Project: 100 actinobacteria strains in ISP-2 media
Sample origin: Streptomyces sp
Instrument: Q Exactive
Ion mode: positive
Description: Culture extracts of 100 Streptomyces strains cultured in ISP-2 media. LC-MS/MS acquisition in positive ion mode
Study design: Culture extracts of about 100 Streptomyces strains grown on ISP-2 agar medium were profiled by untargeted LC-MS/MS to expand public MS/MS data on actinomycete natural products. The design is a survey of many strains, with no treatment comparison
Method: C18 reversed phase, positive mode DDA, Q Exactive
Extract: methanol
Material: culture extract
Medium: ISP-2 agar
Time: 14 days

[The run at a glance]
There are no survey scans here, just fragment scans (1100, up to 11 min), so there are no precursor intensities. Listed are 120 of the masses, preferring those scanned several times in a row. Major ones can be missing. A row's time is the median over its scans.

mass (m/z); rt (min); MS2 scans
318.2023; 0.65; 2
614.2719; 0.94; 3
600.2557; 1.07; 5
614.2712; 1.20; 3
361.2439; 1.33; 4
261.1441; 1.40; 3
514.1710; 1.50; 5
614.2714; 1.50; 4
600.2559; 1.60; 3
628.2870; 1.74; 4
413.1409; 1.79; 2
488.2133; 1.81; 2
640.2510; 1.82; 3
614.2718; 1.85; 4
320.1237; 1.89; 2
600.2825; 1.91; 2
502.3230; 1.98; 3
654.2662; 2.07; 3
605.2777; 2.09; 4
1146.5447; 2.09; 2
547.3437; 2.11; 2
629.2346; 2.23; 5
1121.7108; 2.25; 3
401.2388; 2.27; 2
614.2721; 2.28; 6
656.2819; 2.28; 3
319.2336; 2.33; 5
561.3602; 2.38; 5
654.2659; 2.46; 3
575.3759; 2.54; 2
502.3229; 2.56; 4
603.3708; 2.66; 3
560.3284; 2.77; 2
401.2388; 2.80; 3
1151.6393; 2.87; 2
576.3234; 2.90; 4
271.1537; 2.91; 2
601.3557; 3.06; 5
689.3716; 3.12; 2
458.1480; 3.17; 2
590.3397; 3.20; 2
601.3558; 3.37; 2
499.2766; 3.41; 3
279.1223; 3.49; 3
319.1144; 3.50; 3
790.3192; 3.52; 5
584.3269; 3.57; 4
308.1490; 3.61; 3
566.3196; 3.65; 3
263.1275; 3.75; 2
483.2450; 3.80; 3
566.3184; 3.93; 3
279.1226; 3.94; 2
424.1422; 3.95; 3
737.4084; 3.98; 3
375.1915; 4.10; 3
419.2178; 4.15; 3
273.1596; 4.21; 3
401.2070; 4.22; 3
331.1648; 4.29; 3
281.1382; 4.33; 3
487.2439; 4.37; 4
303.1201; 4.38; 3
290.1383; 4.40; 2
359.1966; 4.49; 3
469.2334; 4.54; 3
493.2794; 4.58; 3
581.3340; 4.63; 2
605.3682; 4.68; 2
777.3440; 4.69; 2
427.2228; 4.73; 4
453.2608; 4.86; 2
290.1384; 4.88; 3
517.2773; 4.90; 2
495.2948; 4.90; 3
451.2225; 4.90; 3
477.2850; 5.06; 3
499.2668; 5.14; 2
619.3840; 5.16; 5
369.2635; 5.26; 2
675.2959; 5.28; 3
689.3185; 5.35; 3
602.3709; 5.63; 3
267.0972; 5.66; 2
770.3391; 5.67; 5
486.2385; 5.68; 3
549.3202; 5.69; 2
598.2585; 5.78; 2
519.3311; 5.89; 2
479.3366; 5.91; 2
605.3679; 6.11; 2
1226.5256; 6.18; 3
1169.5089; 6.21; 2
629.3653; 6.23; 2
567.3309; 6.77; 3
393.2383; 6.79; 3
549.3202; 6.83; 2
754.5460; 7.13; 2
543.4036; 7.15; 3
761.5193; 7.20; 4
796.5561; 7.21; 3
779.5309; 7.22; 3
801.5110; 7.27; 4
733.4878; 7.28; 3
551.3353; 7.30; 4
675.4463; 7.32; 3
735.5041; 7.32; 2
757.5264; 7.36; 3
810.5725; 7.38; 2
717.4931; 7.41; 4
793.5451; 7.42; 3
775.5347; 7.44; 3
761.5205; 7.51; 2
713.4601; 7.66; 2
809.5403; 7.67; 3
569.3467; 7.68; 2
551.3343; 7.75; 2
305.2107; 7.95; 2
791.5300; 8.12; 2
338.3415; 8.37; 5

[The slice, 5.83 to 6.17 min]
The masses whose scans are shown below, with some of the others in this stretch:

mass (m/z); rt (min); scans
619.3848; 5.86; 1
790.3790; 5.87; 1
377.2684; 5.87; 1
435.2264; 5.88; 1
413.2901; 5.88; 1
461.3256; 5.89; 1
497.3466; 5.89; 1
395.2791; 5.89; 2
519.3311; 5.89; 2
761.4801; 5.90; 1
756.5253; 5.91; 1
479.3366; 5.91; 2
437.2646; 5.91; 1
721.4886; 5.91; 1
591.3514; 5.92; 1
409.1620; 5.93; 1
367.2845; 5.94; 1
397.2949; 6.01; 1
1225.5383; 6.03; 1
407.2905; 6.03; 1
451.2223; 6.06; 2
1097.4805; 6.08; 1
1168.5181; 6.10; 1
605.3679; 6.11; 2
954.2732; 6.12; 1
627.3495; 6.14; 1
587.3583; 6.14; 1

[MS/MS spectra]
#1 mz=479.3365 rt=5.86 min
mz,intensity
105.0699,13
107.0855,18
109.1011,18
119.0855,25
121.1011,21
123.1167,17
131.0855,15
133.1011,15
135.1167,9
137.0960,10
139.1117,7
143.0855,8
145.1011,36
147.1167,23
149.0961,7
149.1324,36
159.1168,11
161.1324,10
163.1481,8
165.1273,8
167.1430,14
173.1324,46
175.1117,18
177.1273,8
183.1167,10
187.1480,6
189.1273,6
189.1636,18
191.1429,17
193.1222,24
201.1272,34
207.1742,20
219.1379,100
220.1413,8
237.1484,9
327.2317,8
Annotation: Likely formula C28H46O6 ([M+H]+, ion C28H47O6+).
Fragment ions:
  105.0699: C8H9+
  107.0855: C8H11+
  109.1011: C8H13+
  119.0855: C9H11+
  121.1011: C9H13+
  123.1167: C9H15+
  131.0855: C10H11+
  133.1011: C10H13+
  135.1167: C10H15+
  137.0960: C9H13O+
  139.1117: C9H15O+
  143.0855: C11H11+
  145.1011: C11H13+
  147.1167: C11H15+
  149.0961: C10H13O+
  149.1324: C11H17+
  159.1168: C12H15+
  161.1324: C12H17+
  163.1481: C12H19+
  165.1273: C11H17O+
  167.1430: C11H19O+
  173.1324: C13H17+
  175.1117: C12H15O+
  177.1273: C12H17O+
  183.1167: C14H15+
  187.1480: C14H19+
  189.1273: C13H17O+
  189.1636: C14H21+
  191.1429: C13H19O+
  193.1222: C12H17O2+
  201.1272: C14H17O+
  207.1742: C14H23O+
  219.1379: C14H19O2+
  237.1484: C14H21O3+

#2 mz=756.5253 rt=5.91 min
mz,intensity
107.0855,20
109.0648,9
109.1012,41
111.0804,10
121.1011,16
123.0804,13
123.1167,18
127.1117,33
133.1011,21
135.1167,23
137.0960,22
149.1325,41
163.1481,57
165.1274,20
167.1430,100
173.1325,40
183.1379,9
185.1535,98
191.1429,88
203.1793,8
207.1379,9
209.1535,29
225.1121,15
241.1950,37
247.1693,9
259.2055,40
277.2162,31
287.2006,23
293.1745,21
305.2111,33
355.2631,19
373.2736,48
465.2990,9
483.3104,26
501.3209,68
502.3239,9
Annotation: Small ions: 173.1325 C13H17+, 167.1430 C11H19O+, 165.1274 C11H17O+, 163.1481 C12H19+, 149.1325 C11H17+, 137.0960 C9H13O+, 135.1167 C10H15+, 133.1011 C10H13+, 127.1117 C8H15O+, 123.1167 C9H15+, 121.1011 C9H13+, 111.0804 C7H11O+, 109.1012 C8H13+, 109.0648 C7H9O+, 107.0855 C8H11+.

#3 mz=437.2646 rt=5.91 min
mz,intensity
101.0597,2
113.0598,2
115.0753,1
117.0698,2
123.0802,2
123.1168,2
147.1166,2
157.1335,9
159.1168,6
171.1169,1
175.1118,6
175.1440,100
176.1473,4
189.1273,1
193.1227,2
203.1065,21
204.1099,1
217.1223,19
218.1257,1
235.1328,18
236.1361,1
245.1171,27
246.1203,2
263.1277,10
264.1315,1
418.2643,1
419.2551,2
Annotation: Tentative composition C23H37N2O6+.
Fragment ions:
  157.1335: C8H17N2O+
  159.1168: C12H15+
  175.1118: C12H15O+
  175.1440: C8H19N2O2+
  203.1065: C13H15O2+
  217.1223: C14H17O2+
  235.1328: C14H19O3+
  245.1171: C15H17O3+
  263.1277: C15H19O4+

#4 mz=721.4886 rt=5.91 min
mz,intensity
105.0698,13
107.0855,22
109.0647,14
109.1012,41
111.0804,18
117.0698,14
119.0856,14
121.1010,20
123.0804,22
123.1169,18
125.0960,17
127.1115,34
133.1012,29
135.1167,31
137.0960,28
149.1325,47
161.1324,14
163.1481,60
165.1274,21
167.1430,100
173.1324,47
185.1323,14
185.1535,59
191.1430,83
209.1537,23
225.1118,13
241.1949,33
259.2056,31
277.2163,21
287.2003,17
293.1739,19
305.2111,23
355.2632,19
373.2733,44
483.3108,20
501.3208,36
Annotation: Formula candidates: C41H69O10+ 0.67. Top candidate: [M+H]+ of C41H68O10. Under C41H69O10+: peaks explained: 501.3208 C30H45O6+, 373.2733 C24H37O3+, 355.2632 C24H35O2+, 305.2111 C19H29O3+, 293.1739 C17H25O4+, 287.2003 C19H27O2+, 277.2163 C18H29O2+, 259.2056 C18H27O+, 241.1949 C18H25+, 225.1118 C12H17O4+, 209.1537 C13H21O2+, 191.1430 C13H19O+, 185.1535 C11H21O2+, 185.1323 C14H17+, 173.1324 C13H17+, 167.1430 C11H19O+, 165.1274 C11H17O+, 163.1481 C12H19+, 161.1324 C12H17+, 149.1325 C11H17+, 137.0960 C9H13O+, 135.1167 C10H15+, 133.1012 C10H13+, 127.1115 C8H15O+, 125.0960 C8H13O+, 123.1169 C9H15+, 121.1010 C9H13+, 119.0856 C9H11+, 117.0698 C9H9+, 111.0804 C7H11O+, 109.1012 C8H13+, 109.0647 C7H9O+, 107.0855 C8H11+, 105.0698 C8H9+.

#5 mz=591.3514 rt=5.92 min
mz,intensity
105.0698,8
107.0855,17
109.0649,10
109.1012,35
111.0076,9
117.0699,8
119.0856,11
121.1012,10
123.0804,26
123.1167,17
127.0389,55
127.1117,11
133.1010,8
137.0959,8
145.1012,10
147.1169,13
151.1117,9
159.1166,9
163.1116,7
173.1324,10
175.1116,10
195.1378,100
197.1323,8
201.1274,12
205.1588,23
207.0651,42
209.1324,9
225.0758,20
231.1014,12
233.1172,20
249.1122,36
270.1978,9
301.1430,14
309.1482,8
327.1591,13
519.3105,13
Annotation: Tentative composition C33H51O9+.
Fragment ions:
  105.0698: C8H9+
  107.0855: C8H11+
  109.0649: C7H9O+
  109.1012: C8H13+
  111.0076: C5H3O3+
  117.0699: C9H9+
  119.0856: C9H11+
  121.1012: C9H13+
  123.1167: C9H15+
  127.0389: C6H7O3+
  127.1117: C8H15O+
  133.1010: C10H13+
  137.0959: C9H13O+
  145.1012: C11H13+
  147.1169: C11H15+
  151.1117: C10H15O+
  159.1166: C12H15+
  163.1116: C11H15O+
  173.1324: C13H17+
  175.1116: C12H15O+
  195.1378: C12H19O2+
  197.1323: C15H17+
  201.1274: C14H17O+
  205.1588: C14H21O+
  207.0651: C11H11O4+
  209.1324: C16H17+
  225.0758: C11H13O5+
  231.1014: C14H15O3+
  233.1172: C14H17O3+
  249.1122: C14H17O4+
  301.1430: C18H21O4+
  309.1482: C20H21O3+
  327.1591: C20H23O4+
  519.3105: C33H43O5+

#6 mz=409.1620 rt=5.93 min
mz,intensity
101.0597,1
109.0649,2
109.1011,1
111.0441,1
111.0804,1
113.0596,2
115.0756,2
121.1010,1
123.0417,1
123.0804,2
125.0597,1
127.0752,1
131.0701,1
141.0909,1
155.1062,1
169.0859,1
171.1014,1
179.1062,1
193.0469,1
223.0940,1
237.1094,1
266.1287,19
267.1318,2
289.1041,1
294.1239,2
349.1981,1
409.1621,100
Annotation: Small ions: 131.0701 C6H11O3+, 115.0756 C6H11O2+, 113.0596 C6H9O2+, 109.0649 C7H9O+, 101.0597 C5H9O2+.

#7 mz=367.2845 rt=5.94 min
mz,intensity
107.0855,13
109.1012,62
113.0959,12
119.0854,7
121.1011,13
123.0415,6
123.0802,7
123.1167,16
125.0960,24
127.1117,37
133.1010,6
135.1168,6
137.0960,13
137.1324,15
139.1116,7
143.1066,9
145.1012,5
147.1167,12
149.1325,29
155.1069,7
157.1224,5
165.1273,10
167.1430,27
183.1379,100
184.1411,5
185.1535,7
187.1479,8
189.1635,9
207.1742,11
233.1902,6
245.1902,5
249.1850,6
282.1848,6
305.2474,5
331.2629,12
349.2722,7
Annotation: Tentative composition C22H39O4+.
Fragment ions:
  107.0855: C8H11+
  109.1012: C8H13+
  113.0959: C7H13O+
  119.0854: C9H11+
  121.1011: C9H13+
  123.1167: C9H15+
  125.0960: C8H13O+
  127.1117: C8H15O+
  133.1010: C10H13+
  135.1168: C10H15+
  137.0960: C9H13O+
  137.1324: C10H17+
  139.1116: C9H15O+
  143.1066: C8H15O2+
  145.1012: C11H13+
  147.1167: C11H15+
  149.1325: C11H17+
  155.1069: C9H15O2+
  157.1224: C9H17O2+
  165.1273: C11H17O+
  167.1430: C11H19O+
  183.1379: C11H19O2+
  185.1535: C11H21O2+
  187.1479: C14H19+
  189.1635: C14H21+
  207.1742: C14H23O+
  233.1902: C16H25O+
  249.1850: C16H25O2+
  305.2474: C20H33O2+
  331.2629: C22H35O2+
  349.2722: C22H37O3+

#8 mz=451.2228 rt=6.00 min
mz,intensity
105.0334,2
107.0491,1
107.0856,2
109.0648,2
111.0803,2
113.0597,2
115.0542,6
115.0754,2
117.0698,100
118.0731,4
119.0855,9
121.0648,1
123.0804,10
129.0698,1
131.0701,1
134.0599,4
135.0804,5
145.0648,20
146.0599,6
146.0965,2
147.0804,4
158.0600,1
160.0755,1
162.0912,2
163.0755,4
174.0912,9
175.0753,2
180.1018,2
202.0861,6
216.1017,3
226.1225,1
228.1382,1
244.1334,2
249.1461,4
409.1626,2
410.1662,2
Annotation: Ion formula C26H31N2O5+; adduct and structure open.
Fragment ions:
  115.0542: C9H7+
  117.0698: C9H9+
  119.0855: C9H11+
  135.0804: C9H11O+
  145.0648: C10H9O+
  146.0599: C9H8NO+
  174.0912: C11H12NO+
  202.0861: C12H12NO2+

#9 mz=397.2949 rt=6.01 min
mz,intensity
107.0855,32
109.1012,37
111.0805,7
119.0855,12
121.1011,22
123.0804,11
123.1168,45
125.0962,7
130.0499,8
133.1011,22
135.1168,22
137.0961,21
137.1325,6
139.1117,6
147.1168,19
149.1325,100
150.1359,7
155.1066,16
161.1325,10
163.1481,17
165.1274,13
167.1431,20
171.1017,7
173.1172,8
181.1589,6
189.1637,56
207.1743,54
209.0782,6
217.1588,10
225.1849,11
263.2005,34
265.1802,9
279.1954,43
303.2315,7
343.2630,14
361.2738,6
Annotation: Tentative composition C23H41O5+.
Fragment ions:
  107.0855: C8H11+
  109.1012: C8H13+
  111.0805: C7H11O+
  119.0855: C9H11+
  121.1011: C9H13+
  123.1168: C9H15+
  125.0962: C8H13O+
  133.1011: C10H13+
  135.1168: C10H15+
  137.0961: C9H13O+
  137.1325: C10H17+
  139.1117: C9H15O+
  147.1168: C11H15+
  149.1325: C11H17+
  155.1066: C9H15O2+
  161.1325: C12H17+
  163.1481: C12H19+
  165.1274: C11H17O+
  167.1431: C11H19O+
  171.1017: C9H15O3+
  173.1172: C9H17O3+
  181.1589: C12H21O+
  189.1637: C14H21+
  207.1743: C14H23O+
  217.1588: C15H21O+
  225.1849: C14H25O2+
  263.2005: C17H27O2+
  265.1802: C16H25O3+
  279.1954: C17H27O3+
  303.2315: C20H31O2+
  343.2630: C23H35O2+
  361.2738: C23H37O3+

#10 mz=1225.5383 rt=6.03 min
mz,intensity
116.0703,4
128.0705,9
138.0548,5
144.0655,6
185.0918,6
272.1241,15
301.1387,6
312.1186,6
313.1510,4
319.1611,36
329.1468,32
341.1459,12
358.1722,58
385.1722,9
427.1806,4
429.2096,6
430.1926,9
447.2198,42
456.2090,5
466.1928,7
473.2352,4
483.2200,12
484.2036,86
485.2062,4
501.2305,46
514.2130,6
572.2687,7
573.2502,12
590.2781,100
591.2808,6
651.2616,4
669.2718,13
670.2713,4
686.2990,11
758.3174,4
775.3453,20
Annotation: Small ions: 144.0655 C6H10NO3+, 138.0548 C7H8NO2+, 128.0705 C6H10NO2+.

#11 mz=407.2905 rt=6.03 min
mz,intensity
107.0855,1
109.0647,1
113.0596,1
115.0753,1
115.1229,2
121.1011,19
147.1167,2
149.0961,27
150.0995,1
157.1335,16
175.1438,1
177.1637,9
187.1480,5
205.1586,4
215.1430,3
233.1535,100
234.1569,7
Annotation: Formula candidates: C23H39N2O4+ 0.84. Top candidate: [M+H]+ of C23H38N2O4. Under C23H39N2O4+: peaks explained: 233.1535 C15H21O2+, 205.1586 C14H21O+, 187.1480 C14H19+, 177.1637 C13H21+, 157.1335 C8H17N2O+, 149.0961 C10H13O+, 121.1011 C9H13+.

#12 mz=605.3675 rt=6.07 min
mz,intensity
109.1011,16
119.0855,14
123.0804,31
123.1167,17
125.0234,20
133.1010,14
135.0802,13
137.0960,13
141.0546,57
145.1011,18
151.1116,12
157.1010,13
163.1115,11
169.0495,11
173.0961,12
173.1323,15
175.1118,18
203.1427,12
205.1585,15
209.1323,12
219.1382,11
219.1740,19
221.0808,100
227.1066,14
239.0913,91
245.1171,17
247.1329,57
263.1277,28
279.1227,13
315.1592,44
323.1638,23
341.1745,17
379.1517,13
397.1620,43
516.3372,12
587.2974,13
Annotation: Tentative composition C34H53O9+.
Fragment ions:
  109.1011: C8H13+
  119.0855: C9H11+
  123.1167: C9H15+
  125.0234: C6H5O3+
  133.1010: C10H13+
  135.0802: C9H11O+
  137.0960: C9H13O+
  141.0546: C7H9O3+
  145.1011: C11H13+
  151.1116: C10H15O+
  157.1010: C12H13+
  163.1115: C11H15O+
  169.0495: C8H9O4+
  173.0961: C12H13O+
  173.1323: C13H17+
  175.1118: C12H15O+
  203.1427: C14H19O+
  205.1585: C14H21O+
  209.1323: C16H17+
  219.1382: C14H19O2+
  219.1740: C15H23O+
  221.0808: C12H13O4+
  227.1066: C15H15O2+
  239.0913: C12H15O5+
  245.1171: C15H17O3+
  247.1329: C15H19O3+
  263.1277: C15H19O4+
  279.1227: C15H19O5+
  315.1592: C19H23O4+
  323.1638: C21H23O3+
  341.1745: C21H25O4+

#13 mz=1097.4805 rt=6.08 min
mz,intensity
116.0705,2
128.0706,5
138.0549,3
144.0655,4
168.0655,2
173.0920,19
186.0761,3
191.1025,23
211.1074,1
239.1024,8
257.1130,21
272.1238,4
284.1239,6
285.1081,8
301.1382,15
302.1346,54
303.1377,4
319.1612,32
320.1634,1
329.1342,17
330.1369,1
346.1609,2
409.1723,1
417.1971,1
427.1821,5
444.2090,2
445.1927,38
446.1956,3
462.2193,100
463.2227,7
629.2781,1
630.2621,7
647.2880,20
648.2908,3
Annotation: Small ions: 173.0920 C7H13N2O3+, 128.0706 C6H10NO2+.

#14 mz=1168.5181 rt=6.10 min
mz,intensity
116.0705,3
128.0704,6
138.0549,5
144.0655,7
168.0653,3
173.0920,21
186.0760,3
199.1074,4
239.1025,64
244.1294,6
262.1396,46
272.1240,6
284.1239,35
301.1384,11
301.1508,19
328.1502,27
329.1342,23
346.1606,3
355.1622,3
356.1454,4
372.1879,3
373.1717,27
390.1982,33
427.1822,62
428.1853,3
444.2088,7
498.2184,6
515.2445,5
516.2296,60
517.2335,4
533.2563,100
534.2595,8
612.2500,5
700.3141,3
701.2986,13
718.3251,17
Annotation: Small ions: 173.0920 C7H13N2O3+, 144.0655 C6H10NO3+, 128.0704 C6H10NO2+.

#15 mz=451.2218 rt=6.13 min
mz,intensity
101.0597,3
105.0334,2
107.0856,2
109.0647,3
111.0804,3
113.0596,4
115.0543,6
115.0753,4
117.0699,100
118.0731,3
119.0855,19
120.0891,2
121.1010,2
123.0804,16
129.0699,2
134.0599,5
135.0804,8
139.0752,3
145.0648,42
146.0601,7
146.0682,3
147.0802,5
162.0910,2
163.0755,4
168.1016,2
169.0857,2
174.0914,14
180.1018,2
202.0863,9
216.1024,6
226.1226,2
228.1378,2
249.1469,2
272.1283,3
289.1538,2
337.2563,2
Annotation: Likely formula C26H30N2O5 ([M+H]+, ion C26H31N2O5+).
Fragment ions:
  113.0596: C6H9O2+
  115.0543: C9H7+
  115.0753: C6H11O2+
  117.0699: C9H9+
  119.0855: C9H11+
  134.0599: C8H8NO+
  135.0804: C9H11O+
  145.0648: C10H9O+
  146.0601: C9H8NO+
  147.0802: C10H11O+
  163.0755: C10H11O2+
  174.0914: C11H12NO+
  202.0863: C12H12NO2+
  216.1024: C13H14NO2+

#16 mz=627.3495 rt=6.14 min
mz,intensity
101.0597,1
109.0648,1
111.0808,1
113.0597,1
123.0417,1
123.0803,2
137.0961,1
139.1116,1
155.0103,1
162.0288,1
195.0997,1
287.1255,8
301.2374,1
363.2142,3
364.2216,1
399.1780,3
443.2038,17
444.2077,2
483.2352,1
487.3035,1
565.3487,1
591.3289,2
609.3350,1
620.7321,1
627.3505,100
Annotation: Tentative composition C34H52NaO9+.
Fragment ions:
  113.0597: C6H9O2+
  123.0417: C5H8NaO2+
  195.0997: C9H16NaO3+
  287.1255: C15H20NaO4+
  301.2374: C17H33O4+
  363.2142: C19H32NaO5+
  399.1780: C21H28NaO6+
  443.2038: C23H32NaO7+
  483.2352: C26H36NaO7+
  565.3487: C33H50NaO6+
  627.3505: C34H52NaO9+ precursor

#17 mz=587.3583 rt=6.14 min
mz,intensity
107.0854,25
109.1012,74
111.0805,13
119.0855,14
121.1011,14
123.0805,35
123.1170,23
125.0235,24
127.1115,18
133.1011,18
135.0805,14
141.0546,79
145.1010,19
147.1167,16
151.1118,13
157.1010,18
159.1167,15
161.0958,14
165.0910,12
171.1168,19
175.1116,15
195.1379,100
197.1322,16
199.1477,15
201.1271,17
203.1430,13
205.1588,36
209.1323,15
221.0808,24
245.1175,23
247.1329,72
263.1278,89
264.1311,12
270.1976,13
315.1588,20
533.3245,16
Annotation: Tentative composition C34H51O8+. Another ion of the same compound would help confirm this.
Fragment ions:
  107.0854: C8H11+
  109.1012: C8H13+
  111.0805: C7H11O+
  119.0855: C9H11+
  121.1011: C9H13+
  123.1170: C9H15+
  125.0235: C6H5O3+
  127.1115: C8H15O+
  133.1011: C10H13+
  135.0805: C9H11O+
  141.0546: C7H9O3+
  145.1010: C11H13+
  147.1167: C11H15+
  151.1118: C10H15O+
  157.1010: C12H13+
  159.1167: C12H15+
  161.0958: C11H13O+
  165.0910: C10H13O2+
  171.1168: C13H15+
  175.1116: C12H15O+
  195.1379: C12H19O2+
  197.1322: C15H17+
  199.1477: C15H19+
  201.1271: C14H17O+
  203.1430: C14H19O+
  205.1588: C14H21O+
  209.1323: C16H17+
  221.0808: C12H13O4+
  245.1175: C15H17O3+
  247.1329: C15H19O3+
  263.1278: C15H19O4+
  270.1976: C19H26O+•
  315.1588: C19H23O4+
  533.3245: C34H45O5+

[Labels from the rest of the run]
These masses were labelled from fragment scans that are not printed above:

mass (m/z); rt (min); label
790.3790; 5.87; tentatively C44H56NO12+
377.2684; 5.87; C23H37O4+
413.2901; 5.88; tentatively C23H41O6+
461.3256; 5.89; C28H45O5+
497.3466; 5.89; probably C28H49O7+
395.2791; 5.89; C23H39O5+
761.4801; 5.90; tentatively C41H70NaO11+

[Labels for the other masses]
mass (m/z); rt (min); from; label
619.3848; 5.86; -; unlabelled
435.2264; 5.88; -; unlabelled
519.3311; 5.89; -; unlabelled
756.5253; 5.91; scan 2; unlabelled
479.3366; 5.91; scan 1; probably C28H46O6 [M+H]+
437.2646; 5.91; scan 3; tentatively C23H37N2O6+
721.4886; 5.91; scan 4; unlabelled
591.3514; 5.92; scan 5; tentatively C33H51O9+
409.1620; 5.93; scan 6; unlabelled
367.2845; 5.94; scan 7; tentatively C22H39O4+
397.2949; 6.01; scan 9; tentatively C23H41O5+
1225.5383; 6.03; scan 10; unlabelled
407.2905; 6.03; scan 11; unlabelled
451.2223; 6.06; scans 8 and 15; probably C26H30N2O5 [M+H]+
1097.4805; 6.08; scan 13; unlabelled
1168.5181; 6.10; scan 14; unlabelled
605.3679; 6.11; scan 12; tentatively C34H53O9+
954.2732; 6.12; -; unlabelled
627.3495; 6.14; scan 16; tentatively C34H52NaO9+
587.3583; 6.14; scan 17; tentatively C34H51O8+